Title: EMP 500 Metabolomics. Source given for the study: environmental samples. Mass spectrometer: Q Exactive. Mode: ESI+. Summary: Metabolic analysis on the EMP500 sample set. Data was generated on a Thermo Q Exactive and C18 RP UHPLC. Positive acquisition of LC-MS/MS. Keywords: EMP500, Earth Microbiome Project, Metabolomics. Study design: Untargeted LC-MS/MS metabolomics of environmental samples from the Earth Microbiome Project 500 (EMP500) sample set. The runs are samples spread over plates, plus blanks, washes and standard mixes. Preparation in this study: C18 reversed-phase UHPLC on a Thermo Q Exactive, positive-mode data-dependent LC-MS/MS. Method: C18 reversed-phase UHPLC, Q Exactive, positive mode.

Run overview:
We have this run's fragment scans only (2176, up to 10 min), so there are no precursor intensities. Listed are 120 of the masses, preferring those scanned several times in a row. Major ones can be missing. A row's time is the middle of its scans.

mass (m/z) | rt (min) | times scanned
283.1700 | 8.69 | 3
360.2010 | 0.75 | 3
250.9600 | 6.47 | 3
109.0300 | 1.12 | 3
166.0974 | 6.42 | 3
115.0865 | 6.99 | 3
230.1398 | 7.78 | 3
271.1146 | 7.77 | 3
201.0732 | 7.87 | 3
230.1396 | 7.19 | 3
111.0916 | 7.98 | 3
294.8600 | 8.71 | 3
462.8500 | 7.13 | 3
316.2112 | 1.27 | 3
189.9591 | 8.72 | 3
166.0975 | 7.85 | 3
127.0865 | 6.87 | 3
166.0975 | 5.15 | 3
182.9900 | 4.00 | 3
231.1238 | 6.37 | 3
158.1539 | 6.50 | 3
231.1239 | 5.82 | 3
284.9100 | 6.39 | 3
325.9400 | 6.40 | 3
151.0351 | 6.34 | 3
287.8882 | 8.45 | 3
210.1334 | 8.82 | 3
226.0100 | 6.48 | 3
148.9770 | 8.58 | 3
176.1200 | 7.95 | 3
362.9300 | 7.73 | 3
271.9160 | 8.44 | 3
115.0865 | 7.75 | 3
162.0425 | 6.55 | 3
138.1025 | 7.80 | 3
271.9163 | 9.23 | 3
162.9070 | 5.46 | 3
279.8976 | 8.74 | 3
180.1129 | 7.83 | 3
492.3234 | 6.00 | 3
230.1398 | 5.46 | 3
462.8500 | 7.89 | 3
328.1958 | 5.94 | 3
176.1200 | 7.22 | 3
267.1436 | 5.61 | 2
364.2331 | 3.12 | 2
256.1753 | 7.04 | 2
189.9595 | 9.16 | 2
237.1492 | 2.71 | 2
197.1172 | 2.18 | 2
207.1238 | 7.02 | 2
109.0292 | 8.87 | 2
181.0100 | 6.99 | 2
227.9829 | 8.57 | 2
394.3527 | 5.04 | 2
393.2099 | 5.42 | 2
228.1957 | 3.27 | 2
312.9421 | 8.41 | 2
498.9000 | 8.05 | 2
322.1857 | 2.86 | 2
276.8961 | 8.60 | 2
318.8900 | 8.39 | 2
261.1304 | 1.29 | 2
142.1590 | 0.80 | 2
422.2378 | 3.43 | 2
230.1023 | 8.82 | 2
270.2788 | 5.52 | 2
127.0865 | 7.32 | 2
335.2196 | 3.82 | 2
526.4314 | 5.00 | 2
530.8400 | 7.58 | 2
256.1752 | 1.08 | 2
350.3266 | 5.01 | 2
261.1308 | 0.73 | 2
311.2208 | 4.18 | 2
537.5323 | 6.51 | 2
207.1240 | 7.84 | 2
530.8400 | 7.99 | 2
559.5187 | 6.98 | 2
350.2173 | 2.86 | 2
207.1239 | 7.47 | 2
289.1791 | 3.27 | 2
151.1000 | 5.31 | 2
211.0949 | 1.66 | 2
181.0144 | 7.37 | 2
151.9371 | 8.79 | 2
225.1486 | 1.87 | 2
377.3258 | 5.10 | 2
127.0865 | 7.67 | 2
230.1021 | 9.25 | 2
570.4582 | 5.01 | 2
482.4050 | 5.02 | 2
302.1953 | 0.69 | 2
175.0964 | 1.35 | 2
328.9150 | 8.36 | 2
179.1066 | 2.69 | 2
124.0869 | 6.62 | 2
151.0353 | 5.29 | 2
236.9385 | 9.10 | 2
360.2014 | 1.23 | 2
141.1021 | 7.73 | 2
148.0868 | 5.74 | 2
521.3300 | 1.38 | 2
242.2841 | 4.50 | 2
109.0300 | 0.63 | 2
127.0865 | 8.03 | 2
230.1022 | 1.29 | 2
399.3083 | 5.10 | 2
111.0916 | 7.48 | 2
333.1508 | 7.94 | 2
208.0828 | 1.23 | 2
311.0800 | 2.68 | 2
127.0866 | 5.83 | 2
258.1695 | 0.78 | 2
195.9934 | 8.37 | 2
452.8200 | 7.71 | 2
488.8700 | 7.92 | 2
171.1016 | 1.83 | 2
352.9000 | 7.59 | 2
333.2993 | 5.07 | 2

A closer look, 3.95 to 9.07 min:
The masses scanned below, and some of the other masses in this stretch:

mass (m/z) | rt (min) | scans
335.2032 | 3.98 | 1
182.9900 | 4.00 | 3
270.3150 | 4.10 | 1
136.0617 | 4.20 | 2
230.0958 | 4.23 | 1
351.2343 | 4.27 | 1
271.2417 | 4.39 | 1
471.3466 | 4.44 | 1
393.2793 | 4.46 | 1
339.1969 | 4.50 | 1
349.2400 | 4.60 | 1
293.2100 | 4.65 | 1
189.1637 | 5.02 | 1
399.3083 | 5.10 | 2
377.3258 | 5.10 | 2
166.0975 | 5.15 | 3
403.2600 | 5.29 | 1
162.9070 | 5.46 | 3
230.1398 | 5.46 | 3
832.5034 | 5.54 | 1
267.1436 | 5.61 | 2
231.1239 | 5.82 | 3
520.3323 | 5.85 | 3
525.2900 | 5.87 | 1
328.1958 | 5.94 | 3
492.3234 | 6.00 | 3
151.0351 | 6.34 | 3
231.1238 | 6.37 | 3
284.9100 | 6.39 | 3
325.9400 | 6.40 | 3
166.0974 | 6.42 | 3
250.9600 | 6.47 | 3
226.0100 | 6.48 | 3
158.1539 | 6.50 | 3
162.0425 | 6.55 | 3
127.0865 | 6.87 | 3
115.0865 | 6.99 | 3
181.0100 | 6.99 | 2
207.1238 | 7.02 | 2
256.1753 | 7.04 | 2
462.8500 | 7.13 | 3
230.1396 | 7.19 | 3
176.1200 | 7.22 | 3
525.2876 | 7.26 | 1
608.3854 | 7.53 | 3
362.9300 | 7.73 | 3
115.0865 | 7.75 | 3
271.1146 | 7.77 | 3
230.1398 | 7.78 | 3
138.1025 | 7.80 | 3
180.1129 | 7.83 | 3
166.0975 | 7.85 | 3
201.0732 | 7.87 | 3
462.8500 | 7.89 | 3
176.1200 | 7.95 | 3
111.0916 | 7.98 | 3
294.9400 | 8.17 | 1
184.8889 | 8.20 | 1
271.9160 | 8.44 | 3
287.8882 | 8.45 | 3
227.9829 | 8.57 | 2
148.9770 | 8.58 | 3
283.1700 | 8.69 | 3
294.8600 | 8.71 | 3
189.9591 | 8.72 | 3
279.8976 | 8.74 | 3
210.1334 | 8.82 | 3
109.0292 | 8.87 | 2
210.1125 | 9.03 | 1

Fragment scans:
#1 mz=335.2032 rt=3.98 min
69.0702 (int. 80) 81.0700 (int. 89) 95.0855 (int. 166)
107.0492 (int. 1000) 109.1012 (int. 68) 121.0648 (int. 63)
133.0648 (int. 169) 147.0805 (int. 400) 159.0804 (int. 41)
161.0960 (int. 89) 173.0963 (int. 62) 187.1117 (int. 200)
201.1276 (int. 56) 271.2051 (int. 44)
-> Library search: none. Ranked ion formulas (unconfirmed): C20H31O2S+ 0.18. By mass alone: 121.0648 C8H9O+, 109.1012 C8H13+, 107.0492 C7H7O+, 95.0855 C7H11+, 81.0700 C6H9+, 69.0702 C5H9+.

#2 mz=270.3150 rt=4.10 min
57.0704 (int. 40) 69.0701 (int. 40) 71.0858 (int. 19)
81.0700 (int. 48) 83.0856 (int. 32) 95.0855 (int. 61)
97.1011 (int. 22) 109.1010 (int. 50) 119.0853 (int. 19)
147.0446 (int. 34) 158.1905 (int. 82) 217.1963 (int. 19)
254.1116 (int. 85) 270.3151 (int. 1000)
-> Tentative composition C18H40N+.

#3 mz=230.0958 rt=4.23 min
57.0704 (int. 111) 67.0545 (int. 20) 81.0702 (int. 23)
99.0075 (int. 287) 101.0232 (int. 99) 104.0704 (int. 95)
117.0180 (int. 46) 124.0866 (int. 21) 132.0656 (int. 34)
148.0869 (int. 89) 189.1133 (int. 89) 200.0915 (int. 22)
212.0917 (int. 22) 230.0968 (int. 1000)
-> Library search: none. Formula: undetermined. By mass alone: 124.0866 C6H10N3+, 104.0704 C4H10NO2+, 81.0702 C6H9+, 67.0545 C5H7+, 57.0704 C4H9+.

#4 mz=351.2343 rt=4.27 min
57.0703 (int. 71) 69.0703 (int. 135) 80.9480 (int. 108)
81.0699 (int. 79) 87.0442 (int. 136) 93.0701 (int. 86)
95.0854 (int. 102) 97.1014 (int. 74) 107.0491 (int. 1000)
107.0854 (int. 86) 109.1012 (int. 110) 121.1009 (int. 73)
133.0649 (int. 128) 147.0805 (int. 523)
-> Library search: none. Formula: undetermined. By mass alone: 121.1009 C9H13+, 109.1012 C8H13+, 107.0854 C8H11+, 107.0491 C7H7O+, 97.1014 C7H13+, 95.0854 C7H11+, 93.0701 C7H9+, 87.0442 C4H7O2+, 81.0699 C6H9+, 69.0703 C5H9+, 57.0703 C4H9+.

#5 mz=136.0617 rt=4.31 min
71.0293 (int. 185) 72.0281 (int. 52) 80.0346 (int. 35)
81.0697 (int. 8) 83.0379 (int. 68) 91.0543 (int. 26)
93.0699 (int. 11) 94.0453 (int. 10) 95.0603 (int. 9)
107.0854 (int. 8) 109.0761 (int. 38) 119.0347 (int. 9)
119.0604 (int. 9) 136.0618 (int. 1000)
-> Tentative composition C5H6N5+. This scan alone may not settle the call.

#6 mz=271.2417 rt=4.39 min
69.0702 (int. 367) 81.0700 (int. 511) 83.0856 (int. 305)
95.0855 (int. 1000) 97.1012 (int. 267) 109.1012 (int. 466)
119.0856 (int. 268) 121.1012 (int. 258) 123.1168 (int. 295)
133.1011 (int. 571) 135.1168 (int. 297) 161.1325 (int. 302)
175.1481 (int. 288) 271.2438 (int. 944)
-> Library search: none. Ranked ion formulas (unconfirmed): C20H31+ 0.85. Assuming C20H31+: assigned ions: 175.1481 C13H19+, 161.1325 C12H17+, 135.1168 C10H15+, 133.1011 C10H13+, 123.1168 C9H15+, 121.1012 C9H13+, 119.0856 C9H11+, 109.1012 C8H13+, 97.1012 C7H13+, 95.0855 C7H11+, 83.0856 C6H11+, 81.0700 C6H9+, 69.0702 C5H9+.

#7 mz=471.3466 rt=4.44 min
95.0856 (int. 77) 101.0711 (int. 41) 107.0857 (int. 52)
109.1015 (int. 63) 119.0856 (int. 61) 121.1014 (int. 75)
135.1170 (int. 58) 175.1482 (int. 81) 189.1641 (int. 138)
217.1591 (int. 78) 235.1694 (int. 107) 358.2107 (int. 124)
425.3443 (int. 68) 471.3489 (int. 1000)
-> [M+H]+ of C30H46O4, probably enoxolone, CC1(C(=O)O)CCC2(C)CCC3(C)C(=CC(=O)C4C5(C)CCC(O)C(C)(C)C5CCC43C)C2C1. (p = 0.84). Class: Prenol lipids.
Peak assignments:
471.3489 C30H47O4+ (precursor)
235.1694 C15H23O2+
217.1591 C15H21O+
189.1641 C14H21+
175.1482 C13H19+
135.1170 C10H15+
121.1014 C9H13+
119.0856 C9H11+
109.1015 C8H13+
107.0857 C8H11+
95.0856 C7H11+
Candidates for C30H46O4 [M+H]+, with the chance of each:
enoxolone, CC1(C(=O)O)CCC2(C)CCC3(C)C(=CC(=O)C4C5(C)CCC(O)C(C)(C)C5CCC43C)C2C1 0.84
none of these 0.16

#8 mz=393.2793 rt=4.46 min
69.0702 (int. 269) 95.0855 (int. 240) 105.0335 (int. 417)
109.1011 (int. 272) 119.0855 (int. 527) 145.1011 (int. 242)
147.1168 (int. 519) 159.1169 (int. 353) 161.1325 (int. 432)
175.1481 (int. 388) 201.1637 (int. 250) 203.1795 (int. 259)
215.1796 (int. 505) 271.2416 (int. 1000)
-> Tentative composition C27H37O2+. Possibly formed in the source. (p = 0.56).
Peak assignments:
271.2416 C20H31+
215.1796 C16H23+
203.1795 C15H23+
201.1637 C15H21+
175.1481 C13H19+
161.1325 C12H17+
159.1169 C12H15+
147.1168 C11H15+
145.1011 C11H13+
119.0855 C9H11+
109.1011 C8H13+
105.0335 C7H5O+
95.0855 C7H11+
69.0702 C5H9+

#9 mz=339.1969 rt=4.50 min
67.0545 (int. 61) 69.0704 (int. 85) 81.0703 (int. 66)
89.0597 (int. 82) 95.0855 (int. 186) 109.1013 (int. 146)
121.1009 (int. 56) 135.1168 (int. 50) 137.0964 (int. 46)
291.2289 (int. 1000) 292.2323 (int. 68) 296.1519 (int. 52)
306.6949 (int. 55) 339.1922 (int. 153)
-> Tentative composition C22H27O3+. This scan alone may not settle the call.

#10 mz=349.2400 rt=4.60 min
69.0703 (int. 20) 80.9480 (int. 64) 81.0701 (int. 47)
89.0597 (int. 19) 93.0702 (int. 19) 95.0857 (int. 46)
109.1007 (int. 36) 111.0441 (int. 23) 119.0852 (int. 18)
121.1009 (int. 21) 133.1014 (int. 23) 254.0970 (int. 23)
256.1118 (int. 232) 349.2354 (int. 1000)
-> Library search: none. Formula: undetermined. By mass alone: 133.1014 C10H13+, 121.1009 C9H13+, 119.0852 C9H11+, 111.0441 C6H7O2+, 109.1007 C8H13+, 95.0857 C7H11+, 93.0702 C7H9+, 89.0597 C4H9O2+, 81.0701 C6H9+, 69.0703 C5H9+.

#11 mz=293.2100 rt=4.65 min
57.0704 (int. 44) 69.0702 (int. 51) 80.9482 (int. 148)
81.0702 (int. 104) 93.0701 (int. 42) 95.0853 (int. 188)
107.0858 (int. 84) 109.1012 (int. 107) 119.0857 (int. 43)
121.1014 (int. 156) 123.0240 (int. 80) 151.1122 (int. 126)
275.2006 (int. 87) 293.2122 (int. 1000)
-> Tentative composition C18H29O3+. (p = 0.84).
Peak assignments:
293.2122 C18H29O3+ (precursor)
275.2006 C18H27O2+ (loss of H2O)
151.1122 C10H15O+
121.1014 C9H13+
119.0857 C9H11+
109.1012 C8H13+
107.0858 C8H11+
95.0853 C7H11+
93.0701 C7H9+
81.0702 C6H9+
69.0702 C5H9+
57.0704 C4H9+

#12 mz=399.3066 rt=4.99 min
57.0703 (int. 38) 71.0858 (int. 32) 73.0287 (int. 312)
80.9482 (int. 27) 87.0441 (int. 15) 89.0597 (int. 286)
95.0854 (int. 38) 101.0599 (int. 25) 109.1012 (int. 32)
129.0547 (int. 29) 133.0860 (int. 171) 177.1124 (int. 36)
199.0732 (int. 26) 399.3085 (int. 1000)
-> Tentatively 2-[2-[2-(2-tridecoxyethoxy)ethoxy]ethoxy]ethanol, CCCCCCCCCCCCCOCCOCCOCCOCCO or a related isomer (C21H44O5, [M+Na]+). (p = 0.52). Class: Organooxygen compounds. Another ion of the same compound would help confirm this.
Peak assignments:
399.3085 C21H44NaO5+ (precursor)
129.0547 C6H9O3+
109.1012 C8H13+
101.0599 C5H9O2+
95.0854 C7H11+
87.0441 C4H7O2+
73.0287 C3H5O2+
71.0858 C5H11+
57.0703 C4H9+

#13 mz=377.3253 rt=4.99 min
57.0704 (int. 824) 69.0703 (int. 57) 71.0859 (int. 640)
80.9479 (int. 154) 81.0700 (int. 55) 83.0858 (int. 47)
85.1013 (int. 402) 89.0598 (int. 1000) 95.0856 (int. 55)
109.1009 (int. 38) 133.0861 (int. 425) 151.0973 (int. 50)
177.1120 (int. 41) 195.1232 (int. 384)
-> Elutes with scan 12, and together they fit one molecule, C21H44O5, as [M+Na]+ there and [M+H]+ here. Tentatively 2-[2-[2-(2-tridecoxyethoxy)ethoxy]ethoxy]ethanol, CCCCCCCCCCCCCOCCOCCOCCOCCO or a related isomer (C21H44O5, [M+H]+). (p = 0.58). Class: Organooxygen compounds.
Peak assignments:
195.1232 C8H19O5+
151.0973 C6H15O4+
95.0856 C7H11+
85.1013 C6H13+
83.0858 C6H11+
81.0700 C6H9+
71.0859 C5H11+
69.0703 C5H9+
57.0704 C4H9+

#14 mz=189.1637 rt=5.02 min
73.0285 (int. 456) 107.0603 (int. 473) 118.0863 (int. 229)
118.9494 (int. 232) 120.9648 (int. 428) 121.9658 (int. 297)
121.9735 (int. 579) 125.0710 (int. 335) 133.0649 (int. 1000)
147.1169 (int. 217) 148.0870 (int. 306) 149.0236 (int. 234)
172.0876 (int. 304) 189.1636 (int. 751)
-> Composition C14H21+; not identified further. This scan alone may not settle the call. Much of the strong signal is not assigned to this ion.

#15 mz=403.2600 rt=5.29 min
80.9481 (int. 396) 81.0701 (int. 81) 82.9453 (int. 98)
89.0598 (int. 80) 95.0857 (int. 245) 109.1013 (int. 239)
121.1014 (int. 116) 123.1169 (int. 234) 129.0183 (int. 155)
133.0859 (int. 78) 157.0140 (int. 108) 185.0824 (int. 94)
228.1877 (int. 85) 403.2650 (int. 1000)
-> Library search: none. Formula: undetermined. By mass alone: 133.0859 C6H13O3+, 129.0183 C5H5O4+, 123.1169 C9H15+, 121.1014 C9H13+, 109.1013 C8H13+, 95.0857 C7H11+, 89.0598 C4H9O2+, 81.0701 C6H9+.

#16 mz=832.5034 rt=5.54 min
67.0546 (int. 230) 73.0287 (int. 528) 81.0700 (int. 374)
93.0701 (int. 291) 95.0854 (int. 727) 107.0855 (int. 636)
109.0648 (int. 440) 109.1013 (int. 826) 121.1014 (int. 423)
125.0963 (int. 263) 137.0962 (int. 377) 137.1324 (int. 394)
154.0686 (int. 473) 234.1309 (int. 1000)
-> Tentative composition C38H70N7O13+. This spectrum alone may not be enough to confirm it. (p = 0.54).
Peak assignments:
137.1324 C10H17+
137.0962 C9H13O+
125.0963 C8H13O+
121.1014 C9H13+
109.1013 C8H13+
109.0648 C7H9O+
107.0855 C8H11+
95.0854 C7H11+
93.0701 C7H9+
81.0700 C6H9+
73.0287 C3H5O2+
67.0546 C5H7+
Candidates for C38H69N7O13 [M+H]+, with the chance of each:
CCCCCCCCCCCCCC(=O)NC(CCCN(O)C(C)=O)C(=O)NC(CCCN(O)C(C)=O)C(=O)NC(CO)C(=O)NC(CCCN(O)C(C)=O)C(=O)O 0.34
none of these 0.66

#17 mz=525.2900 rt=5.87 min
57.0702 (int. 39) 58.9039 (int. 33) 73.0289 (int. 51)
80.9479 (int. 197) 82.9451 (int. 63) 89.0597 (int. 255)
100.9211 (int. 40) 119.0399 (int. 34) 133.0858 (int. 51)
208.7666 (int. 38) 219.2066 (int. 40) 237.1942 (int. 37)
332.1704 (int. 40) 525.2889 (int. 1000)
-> Tentative composition C22H46NaO12+. Another ion of the same compound would help confirm this.

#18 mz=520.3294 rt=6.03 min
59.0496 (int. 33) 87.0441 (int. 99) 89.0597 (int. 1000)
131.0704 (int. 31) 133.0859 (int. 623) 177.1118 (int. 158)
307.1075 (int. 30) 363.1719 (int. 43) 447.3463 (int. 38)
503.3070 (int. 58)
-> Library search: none. Ranked ion formulas (unconfirmed): C26H50NO7S+ 0.13. By mass alone: 133.0859 C6H13O3+, 89.0597 C4H9O2+, 87.0441 C4H7O2+.

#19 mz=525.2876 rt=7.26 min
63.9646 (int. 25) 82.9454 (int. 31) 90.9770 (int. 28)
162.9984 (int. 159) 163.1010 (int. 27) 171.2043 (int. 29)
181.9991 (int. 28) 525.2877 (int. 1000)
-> Tentative composition C22H46NaO12+. Another ion of the same compound would help confirm this.

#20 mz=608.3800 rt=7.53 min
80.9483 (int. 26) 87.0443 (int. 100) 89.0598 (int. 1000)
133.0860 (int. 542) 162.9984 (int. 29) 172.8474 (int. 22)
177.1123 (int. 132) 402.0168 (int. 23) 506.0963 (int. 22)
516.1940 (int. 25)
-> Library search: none. Ranked ion formulas (unconfirmed): C33H54NO9+ 0.63. The first would be C33H50O9 as [M+NH4]+. By mass alone: 133.0860 C6H13O3+, 89.0598 C4H9O2+, 87.0443 C4H7O2+.

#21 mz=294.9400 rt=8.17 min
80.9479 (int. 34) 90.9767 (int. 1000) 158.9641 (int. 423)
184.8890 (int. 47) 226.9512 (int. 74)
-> Likely salt cluster ion. (p = 0.80)

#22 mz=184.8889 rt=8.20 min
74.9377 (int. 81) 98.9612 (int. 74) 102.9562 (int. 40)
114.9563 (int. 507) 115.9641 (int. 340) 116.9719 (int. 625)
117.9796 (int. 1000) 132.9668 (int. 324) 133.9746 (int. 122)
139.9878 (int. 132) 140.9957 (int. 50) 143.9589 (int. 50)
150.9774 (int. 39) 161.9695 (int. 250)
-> Likely inorganic or metal-containing ion. (p = 0.80)

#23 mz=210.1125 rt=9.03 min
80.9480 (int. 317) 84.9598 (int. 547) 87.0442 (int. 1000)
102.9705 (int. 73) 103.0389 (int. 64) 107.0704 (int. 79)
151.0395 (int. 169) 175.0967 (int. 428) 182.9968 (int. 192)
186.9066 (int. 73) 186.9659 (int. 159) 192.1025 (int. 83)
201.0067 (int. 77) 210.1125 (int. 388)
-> Composition C11H16NO3+; not identified further. Much of the strong signal is not assigned to this ion.

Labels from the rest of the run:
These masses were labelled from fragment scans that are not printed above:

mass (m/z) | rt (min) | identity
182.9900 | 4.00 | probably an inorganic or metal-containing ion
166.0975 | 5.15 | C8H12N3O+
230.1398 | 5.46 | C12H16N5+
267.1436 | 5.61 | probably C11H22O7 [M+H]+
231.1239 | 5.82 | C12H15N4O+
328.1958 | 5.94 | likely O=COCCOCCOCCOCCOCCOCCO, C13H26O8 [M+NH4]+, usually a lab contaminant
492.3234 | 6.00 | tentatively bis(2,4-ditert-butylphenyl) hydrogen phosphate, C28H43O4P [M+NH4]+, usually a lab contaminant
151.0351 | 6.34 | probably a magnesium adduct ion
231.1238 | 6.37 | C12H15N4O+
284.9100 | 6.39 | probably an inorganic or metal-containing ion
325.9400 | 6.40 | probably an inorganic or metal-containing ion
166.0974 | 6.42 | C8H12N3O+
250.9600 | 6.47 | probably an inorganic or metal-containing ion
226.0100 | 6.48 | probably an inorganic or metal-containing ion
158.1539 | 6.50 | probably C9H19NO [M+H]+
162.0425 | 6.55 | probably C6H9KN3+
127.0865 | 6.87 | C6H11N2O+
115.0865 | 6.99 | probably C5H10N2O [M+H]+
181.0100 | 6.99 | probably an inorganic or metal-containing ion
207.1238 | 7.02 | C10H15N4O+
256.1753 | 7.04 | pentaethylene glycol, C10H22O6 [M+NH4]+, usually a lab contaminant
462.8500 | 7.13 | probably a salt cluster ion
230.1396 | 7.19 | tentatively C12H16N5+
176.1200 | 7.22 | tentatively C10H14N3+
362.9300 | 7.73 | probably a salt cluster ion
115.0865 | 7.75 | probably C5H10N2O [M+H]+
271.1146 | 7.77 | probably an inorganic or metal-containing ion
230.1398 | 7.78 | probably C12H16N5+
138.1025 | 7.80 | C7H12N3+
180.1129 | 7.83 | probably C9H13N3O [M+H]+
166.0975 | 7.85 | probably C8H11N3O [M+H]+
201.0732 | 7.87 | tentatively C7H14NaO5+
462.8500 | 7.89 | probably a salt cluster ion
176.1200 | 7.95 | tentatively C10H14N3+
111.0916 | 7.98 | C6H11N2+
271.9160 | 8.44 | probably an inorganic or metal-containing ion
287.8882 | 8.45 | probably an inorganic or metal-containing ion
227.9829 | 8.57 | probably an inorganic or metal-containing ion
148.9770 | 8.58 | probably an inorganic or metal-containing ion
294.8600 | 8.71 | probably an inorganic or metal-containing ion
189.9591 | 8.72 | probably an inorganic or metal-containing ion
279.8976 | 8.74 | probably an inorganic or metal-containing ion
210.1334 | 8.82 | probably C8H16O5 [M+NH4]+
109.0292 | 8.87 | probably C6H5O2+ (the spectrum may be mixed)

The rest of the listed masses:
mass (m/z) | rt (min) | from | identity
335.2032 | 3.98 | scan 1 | not assigned
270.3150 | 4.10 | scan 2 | tentatively C18H40N+
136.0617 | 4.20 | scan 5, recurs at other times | tentatively C5H6N5+ (perhaps background, or a peak's tail)
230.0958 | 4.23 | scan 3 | not assigned
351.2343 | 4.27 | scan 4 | not assigned
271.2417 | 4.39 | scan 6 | not assigned
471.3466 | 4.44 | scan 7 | likely enoxolone, C30H46O4 [M+H]+
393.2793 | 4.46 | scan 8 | tentatively C27H37O2+
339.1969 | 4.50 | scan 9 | tentatively C22H27O3+
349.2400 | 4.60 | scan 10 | not assigned
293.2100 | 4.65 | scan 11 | tentatively C18H29O3+
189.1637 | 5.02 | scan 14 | probably C14H21+ (the spectrum may be mixed)
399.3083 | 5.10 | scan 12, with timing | probably [M+Na]+ of the molecule that gives 377.3258 (C21H44O5), usually a lab contaminant
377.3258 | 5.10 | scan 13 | tentatively 2-[2-[2-(2-tridecoxyethoxy)ethoxy]ethoxy]ethanol or an isomer, C21H44O5 [M+H]+, usually a lab contaminant
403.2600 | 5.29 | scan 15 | not assigned
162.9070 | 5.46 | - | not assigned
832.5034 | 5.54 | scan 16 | tentatively C38H70N7O13+
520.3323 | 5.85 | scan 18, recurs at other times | not assigned (perhaps background, or a peak's tail)
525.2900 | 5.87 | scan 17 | tentatively C22H46NaO12+
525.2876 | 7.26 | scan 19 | tentatively C22H46NaO12+
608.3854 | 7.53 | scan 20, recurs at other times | not assigned (perhaps background, or a peak's tail)
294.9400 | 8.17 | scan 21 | probably a salt cluster ion
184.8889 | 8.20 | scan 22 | probably an inorganic or metal-containing ion
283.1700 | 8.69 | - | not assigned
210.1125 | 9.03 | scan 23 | probably C11H16NO3+ (the spectrum may be mixed)

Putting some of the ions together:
- At 5.10 min, 2 masses probably come from one molecule, tentatively 2-[2-[2-(2-tridecoxyethoxy)ethoxy]ethoxy]ethanol or an isomer (C21H44O5), usually a lab contaminant: 377.3258 [M+H]+ and 399.3083 [M+Na]+.